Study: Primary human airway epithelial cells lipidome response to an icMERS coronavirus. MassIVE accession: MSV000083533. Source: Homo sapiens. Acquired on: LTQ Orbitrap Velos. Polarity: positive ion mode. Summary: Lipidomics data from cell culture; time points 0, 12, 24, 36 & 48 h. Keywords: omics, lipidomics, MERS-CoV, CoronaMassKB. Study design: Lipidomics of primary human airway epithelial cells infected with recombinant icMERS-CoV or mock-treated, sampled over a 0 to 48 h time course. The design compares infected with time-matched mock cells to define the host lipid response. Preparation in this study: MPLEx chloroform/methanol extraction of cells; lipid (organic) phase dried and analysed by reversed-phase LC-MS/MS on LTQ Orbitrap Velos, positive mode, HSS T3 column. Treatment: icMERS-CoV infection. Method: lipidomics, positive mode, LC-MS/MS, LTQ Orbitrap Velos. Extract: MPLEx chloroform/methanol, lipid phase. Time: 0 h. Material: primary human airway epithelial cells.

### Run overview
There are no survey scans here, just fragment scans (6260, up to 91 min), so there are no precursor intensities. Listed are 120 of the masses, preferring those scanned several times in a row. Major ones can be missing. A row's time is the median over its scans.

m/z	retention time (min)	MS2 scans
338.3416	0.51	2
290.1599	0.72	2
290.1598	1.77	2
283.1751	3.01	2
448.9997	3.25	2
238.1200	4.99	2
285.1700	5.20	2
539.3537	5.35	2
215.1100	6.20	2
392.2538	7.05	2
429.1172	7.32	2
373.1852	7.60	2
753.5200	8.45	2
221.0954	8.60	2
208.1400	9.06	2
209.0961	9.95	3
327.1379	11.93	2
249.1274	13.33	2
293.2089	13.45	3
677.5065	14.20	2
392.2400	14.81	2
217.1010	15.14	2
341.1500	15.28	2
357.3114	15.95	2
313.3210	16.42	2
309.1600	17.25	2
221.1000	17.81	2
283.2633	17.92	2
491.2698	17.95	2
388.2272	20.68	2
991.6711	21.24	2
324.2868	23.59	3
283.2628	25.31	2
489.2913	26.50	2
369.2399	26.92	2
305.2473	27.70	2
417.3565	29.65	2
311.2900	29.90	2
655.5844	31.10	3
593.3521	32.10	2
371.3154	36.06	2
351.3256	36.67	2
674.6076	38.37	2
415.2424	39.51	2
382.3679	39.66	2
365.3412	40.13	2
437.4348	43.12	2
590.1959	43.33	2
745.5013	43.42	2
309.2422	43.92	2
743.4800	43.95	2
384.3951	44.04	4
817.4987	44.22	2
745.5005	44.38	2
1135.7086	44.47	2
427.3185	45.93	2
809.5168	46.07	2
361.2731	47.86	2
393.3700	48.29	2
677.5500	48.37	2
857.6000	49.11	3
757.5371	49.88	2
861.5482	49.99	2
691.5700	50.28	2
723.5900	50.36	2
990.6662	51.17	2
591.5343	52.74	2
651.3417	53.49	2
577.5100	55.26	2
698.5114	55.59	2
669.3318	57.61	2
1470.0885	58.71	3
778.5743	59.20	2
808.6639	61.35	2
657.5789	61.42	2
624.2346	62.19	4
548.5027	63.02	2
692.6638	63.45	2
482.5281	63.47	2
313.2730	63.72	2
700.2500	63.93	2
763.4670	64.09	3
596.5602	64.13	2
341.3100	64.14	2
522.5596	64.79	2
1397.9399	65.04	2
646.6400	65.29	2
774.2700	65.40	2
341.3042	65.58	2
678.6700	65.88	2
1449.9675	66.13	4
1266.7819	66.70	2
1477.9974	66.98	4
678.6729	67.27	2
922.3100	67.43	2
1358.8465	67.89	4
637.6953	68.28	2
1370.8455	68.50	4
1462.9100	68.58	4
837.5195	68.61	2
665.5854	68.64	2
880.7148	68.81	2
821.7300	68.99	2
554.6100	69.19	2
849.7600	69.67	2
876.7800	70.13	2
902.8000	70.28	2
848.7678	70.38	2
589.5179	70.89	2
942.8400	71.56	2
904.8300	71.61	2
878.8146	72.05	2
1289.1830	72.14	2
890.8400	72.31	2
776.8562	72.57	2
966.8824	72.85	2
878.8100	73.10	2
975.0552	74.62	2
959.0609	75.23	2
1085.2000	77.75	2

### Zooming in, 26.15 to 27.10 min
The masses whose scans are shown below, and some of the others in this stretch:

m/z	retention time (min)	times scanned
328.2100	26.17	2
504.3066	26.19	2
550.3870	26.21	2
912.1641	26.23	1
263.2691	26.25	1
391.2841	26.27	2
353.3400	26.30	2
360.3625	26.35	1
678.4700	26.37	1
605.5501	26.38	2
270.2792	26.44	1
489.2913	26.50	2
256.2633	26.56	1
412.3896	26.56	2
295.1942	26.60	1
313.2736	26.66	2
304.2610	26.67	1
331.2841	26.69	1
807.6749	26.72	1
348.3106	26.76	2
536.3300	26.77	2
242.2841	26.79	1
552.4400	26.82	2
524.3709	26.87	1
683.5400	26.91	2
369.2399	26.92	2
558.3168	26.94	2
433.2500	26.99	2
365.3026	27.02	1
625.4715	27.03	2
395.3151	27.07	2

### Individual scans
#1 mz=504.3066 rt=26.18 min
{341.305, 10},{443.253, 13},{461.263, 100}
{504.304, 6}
C23H48NO7P, seen as [M+Na]+: LPE 18:0. The spectrum gives chain length, not branching or attachment site.
Annotated peaks:
  341.305 C21H41O3+
  443.253 C21H41NaO6P+ (C2H7NO lost)
  461.263 C21H43NaO7P+ (C2H5N lost)
  504.304 C23H48NNaO7P+ precursor

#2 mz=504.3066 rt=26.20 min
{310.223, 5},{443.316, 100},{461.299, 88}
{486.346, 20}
Ion formula C23H48NNaO7P+; adduct and structure open. A better scan would help confirm this.

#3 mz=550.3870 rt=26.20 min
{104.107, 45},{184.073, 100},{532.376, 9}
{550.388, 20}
lysophosphatidylcholine; LPC 20:1; C28H56NO7P; [M+H]+.
Annotated peaks:
  104.107 C5H14NO+
  184.073 C5H15NO4P+
  532.376 C28H55NO6P+ (H2O lost)
  550.388 C28H57NO7P+ precursor

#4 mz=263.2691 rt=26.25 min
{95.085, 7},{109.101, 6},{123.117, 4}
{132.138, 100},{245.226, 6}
Ion formula probably C14H35N2O2+. Confidence 0.74.
Annotated peaks:
  95.085 C7H11+
  109.101 C8H13+
  123.117 C9H15+
  132.138 C7H18NO+

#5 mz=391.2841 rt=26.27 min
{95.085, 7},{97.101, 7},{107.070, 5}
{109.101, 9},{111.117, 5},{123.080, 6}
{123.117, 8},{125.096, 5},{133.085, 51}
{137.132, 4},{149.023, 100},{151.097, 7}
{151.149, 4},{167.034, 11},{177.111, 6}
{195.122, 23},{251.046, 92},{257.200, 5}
Ion formula probably C24H39O4+. Confidence 0.53.
Annotated peaks:
  95.085 C7H11+
  97.101 C7H13+
  107.070 C4H11O3+
  109.101 C8H13+
  111.117 C8H15+
  123.080 C8H11O+
  123.117 C9H15+
  125.096 C8H13O+
  137.132 C10H17+
  149.023 C8H5O3+
  151.097 C6H15O4+
  151.149 C11H19+
  167.034 C8H7O4+

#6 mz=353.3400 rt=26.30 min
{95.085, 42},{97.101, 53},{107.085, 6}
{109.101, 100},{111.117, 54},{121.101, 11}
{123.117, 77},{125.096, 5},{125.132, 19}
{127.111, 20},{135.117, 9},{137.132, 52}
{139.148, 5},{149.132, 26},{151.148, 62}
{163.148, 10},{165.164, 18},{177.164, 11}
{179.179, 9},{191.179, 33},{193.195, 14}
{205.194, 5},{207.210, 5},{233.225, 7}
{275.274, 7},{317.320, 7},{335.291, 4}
Ion C23H45O2+, likely [M+H]+ of C23H44O2; structure open. Confidence 0.93.
Annotated peaks:
  95.085 C7H11+
  97.101 C7H13+
  107.085 C8H11+
  109.101 C8H13+
  111.117 C8H15+
  121.101 C9H13+
  123.117 C9H15+
  125.096 C8H13O+
  125.132 C9H17+
  127.111 C8H15O+
  135.117 C10H15+
  137.132 C10H17+
  139.148 C10H19+
  149.132 C11H17+
  151.148 C11H19+
  163.148 C12H19+
  165.164 C12H21+
  177.164 C13H21+
  179.179 C13H23+
  191.179 C14H23+
  193.195 C14H25+
  207.210 C15H27+
  275.274 C20H35+
  317.320 C23H41+ (2 H2O lost)

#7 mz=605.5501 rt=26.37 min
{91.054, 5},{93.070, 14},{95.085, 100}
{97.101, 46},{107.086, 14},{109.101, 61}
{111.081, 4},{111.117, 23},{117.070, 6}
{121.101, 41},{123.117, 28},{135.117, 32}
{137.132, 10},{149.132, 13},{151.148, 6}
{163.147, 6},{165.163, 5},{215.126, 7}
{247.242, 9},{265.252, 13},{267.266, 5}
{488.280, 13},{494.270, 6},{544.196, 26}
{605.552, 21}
Ion formula C39H73O4+; adduct and structure open. Confidence 1.00. Class: Glycerolipids.
Annotated peaks:
  91.054 C7H7+
  93.070 C7H9+
  95.085 C7H11+
  97.101 C7H13+
  107.086 C8H11+
  109.101 C8H13+
  111.081 C7H11O+
  111.117 C8H15+
  117.070 C9H9+
  121.101 C9H13+
  123.117 C9H15+
  135.117 C10H15+
  137.132 C10H17+
  149.132 C11H17+
  151.148 C11H19+
  163.147 C12H19+
  165.163 C12H21+
  215.126 C11H19O4+
  247.242 C18H31+
  265.252 C18H33O+
  267.266 C18H35O+
  605.552 C39H73O4+ precursor

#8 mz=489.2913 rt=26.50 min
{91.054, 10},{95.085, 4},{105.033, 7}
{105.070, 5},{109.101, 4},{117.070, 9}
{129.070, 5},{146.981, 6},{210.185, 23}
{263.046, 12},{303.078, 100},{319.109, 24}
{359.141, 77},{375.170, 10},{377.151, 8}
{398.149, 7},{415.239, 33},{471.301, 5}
Small ions: 129.070 C10H9+, 117.070 C9H9+, 91.054 C7H7+. No formula scored well. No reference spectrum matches.

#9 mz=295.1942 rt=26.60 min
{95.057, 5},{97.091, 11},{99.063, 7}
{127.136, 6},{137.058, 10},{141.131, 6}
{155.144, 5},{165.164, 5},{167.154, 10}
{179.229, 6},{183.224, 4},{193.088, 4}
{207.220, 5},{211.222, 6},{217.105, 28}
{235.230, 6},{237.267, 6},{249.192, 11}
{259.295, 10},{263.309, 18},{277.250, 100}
Small ions: 167.154 C10H19N2+, 165.164 C12H21+. No formula scored well. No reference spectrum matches.

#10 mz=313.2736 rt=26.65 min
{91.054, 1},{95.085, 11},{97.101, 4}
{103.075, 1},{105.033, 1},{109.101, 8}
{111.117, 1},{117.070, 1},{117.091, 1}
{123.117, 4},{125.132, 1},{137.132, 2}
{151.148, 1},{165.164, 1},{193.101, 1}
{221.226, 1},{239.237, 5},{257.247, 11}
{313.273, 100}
Probably MG 16:0, C19H38O4, as [M+H-H2O]+. Confidence 0.74.
Annotated peaks:
  91.054 C7H7+
  95.085 C7H11+
  97.101 C7H13+
  103.075 C5H11O2+
  109.101 C8H13+
  111.117 C8H15+
  117.070 C9H9+
  117.091 C6H13O2+
  123.117 C9H15+
  125.132 C9H17+
  137.132 C10H17+
  151.148 C11H19+
  165.164 C12H21+
  221.226 C16H29+ (C3H8O3 lost)
  239.237 C16H31O+ (C3H6O2 lost)
  257.247 C16H33O2+ (C3H4O lost)
  313.273 C19H37O3+ precursor

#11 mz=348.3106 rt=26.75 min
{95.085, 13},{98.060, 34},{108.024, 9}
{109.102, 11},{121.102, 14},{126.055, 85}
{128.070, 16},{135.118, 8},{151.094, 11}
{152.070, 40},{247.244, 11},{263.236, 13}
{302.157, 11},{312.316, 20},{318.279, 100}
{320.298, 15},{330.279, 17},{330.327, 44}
Ion formula probably C19H42NO4+. A better scan would help confirm this.

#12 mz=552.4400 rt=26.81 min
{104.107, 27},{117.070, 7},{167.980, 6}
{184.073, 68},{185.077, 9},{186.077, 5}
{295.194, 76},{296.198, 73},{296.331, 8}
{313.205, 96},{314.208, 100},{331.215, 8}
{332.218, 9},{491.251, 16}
Small ions: 117.070 C9H9+, 104.107 C5H14NO+. No formula scored well. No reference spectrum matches.

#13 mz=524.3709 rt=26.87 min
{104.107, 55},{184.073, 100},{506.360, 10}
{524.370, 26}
[M+H]+ of LPC 18:0, C26H54NO7P (rule-based lipid annotation). Branching and the place of the chain on the backbone are not determined.
Annotated peaks:
  104.107 C5H14NO+
  184.073 C5H15NO4P+
  506.360 C26H53NO6P+ (H2O lost)
  524.370 C26H55NO7P+ precursor

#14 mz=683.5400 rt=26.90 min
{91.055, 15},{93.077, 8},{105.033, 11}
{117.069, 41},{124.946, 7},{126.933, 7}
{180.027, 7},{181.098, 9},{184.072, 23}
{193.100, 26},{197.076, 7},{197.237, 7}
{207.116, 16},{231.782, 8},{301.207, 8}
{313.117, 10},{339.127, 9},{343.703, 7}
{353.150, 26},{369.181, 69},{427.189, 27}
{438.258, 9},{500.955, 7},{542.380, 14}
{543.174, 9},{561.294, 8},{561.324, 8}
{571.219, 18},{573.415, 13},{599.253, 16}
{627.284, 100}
Small ions: 117.069 C9H9+, 91.055 C7H7+. No formula scored well. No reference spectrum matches.

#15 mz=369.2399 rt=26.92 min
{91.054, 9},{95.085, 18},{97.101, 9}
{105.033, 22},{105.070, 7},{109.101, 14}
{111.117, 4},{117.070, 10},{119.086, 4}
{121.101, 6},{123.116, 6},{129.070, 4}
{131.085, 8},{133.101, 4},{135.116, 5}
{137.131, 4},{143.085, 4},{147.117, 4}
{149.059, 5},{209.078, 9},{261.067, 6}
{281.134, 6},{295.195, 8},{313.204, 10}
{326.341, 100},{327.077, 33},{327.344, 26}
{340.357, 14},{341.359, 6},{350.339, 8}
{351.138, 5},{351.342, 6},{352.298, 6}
Ion formula probably C24H33O3+. The call may need more than this one scan.

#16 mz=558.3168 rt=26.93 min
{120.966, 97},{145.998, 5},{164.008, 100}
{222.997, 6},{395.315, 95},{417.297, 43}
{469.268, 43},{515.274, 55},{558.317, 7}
[M+Na]+ of PE 21:1, C26H50NO8P. Confidence 0.95.
Annotated peaks:
  145.998 C2H6NNaO3P+
  164.008 C2H8NNaO4P+
  222.997 C4H9NaO7P+
  417.297 C24H42NaO4+
  515.274 C24H45NaO8P+ (C2H5N lost)
  558.317 C26H50NNaO8P+ precursor

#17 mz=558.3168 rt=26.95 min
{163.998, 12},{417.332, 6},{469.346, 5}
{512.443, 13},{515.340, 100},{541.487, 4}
Ion formula C26H50NNaO8P+; adduct and structure open. A better scan would help confirm this.

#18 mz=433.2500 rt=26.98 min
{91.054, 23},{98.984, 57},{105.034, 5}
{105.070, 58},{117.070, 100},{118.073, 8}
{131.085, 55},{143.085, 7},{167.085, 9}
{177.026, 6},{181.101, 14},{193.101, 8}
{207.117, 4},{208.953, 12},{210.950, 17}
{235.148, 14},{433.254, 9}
Small ions: 143.085 C11H11+, 131.085 C10H11+, 117.070 C9H9+, 105.070 C8H9+, 91.054 C7H7+. No formula scored well. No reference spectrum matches.

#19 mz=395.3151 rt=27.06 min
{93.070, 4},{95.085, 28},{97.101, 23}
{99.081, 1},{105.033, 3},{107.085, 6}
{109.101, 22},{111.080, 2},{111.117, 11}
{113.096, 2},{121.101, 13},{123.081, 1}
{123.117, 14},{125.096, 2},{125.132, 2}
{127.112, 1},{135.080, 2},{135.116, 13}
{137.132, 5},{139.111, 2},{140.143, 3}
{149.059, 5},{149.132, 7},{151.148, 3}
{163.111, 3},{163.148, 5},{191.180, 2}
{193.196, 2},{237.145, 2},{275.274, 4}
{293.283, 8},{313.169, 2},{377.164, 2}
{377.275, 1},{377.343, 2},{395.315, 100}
Ion formula probably C24H43O4+. Confidence 0.59.
Annotated peaks:
  93.070 C7H9+
  95.085 C7H11+
  97.101 C7H13+
  99.081 C6H11O+
  105.033 C7H5O+
  107.085 C8H11+
  109.101 C8H13+
  111.080 C7H11O+
  111.117 C8H15+
  113.096 C7H13O+
  121.101 C9H13+
  123.081 C8H11O+
  123.117 C9H15+
  125.096 C8H13O+
  125.132 C9H17+
  127.112 C8H15O+
  135.080 C9H11O+
  135.116 C10H15+
  137.132 C10H17+
  139.111 C9H15O+
  149.059 C9H9O2+
  149.132 C11H17+
  151.148 C11H19+
  163.111 C11H15O+
  163.148 C12H19+
  191.180 C14H23+
  193.196 C14H25+
  275.274 C20H35+
  293.283 C20H37O+
  395.315 C24H43O4+ precursor

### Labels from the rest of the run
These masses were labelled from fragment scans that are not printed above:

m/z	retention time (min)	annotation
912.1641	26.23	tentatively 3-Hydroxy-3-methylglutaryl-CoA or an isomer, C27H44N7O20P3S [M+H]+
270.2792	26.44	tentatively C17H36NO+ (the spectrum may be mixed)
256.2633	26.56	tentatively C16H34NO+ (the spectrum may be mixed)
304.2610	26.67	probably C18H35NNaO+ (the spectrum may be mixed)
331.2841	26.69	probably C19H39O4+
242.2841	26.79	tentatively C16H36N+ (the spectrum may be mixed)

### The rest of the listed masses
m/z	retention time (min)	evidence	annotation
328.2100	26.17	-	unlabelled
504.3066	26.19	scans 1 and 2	putatively LPE 18:0, C23H48NO7P [M+Na]+
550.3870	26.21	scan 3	LPC 20:1, C28H56NO7P [M+H]+
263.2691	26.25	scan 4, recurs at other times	tentatively C14H35N2O2+ (perhaps background, or a peak's tail)
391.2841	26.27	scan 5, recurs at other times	tentatively C24H39O4+ (perhaps background, or a peak's tail)
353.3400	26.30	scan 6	probably C23H44O2 [M+H]+
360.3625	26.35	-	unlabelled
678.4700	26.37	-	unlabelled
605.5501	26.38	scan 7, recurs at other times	C39H73O4+ (perhaps background, or a peak's tail)
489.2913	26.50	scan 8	unlabelled
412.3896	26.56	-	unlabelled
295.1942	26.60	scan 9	unlabelled
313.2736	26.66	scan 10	likely MG 16:0, C19H38O4 [M+H-H2O]+
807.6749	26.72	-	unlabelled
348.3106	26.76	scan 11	tentatively C19H42NO4+
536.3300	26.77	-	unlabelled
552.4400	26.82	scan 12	unlabelled
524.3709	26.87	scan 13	LPC 18:0, C26H54NO7P [M+H]+
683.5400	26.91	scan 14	unlabelled
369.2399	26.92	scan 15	tentatively C24H33O3+
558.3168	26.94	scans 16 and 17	PE 21:1, C26H50NO8P [M+Na]+
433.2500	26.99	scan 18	unlabelled
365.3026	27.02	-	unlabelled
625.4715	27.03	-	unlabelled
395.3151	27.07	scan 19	tentatively C24H43O4+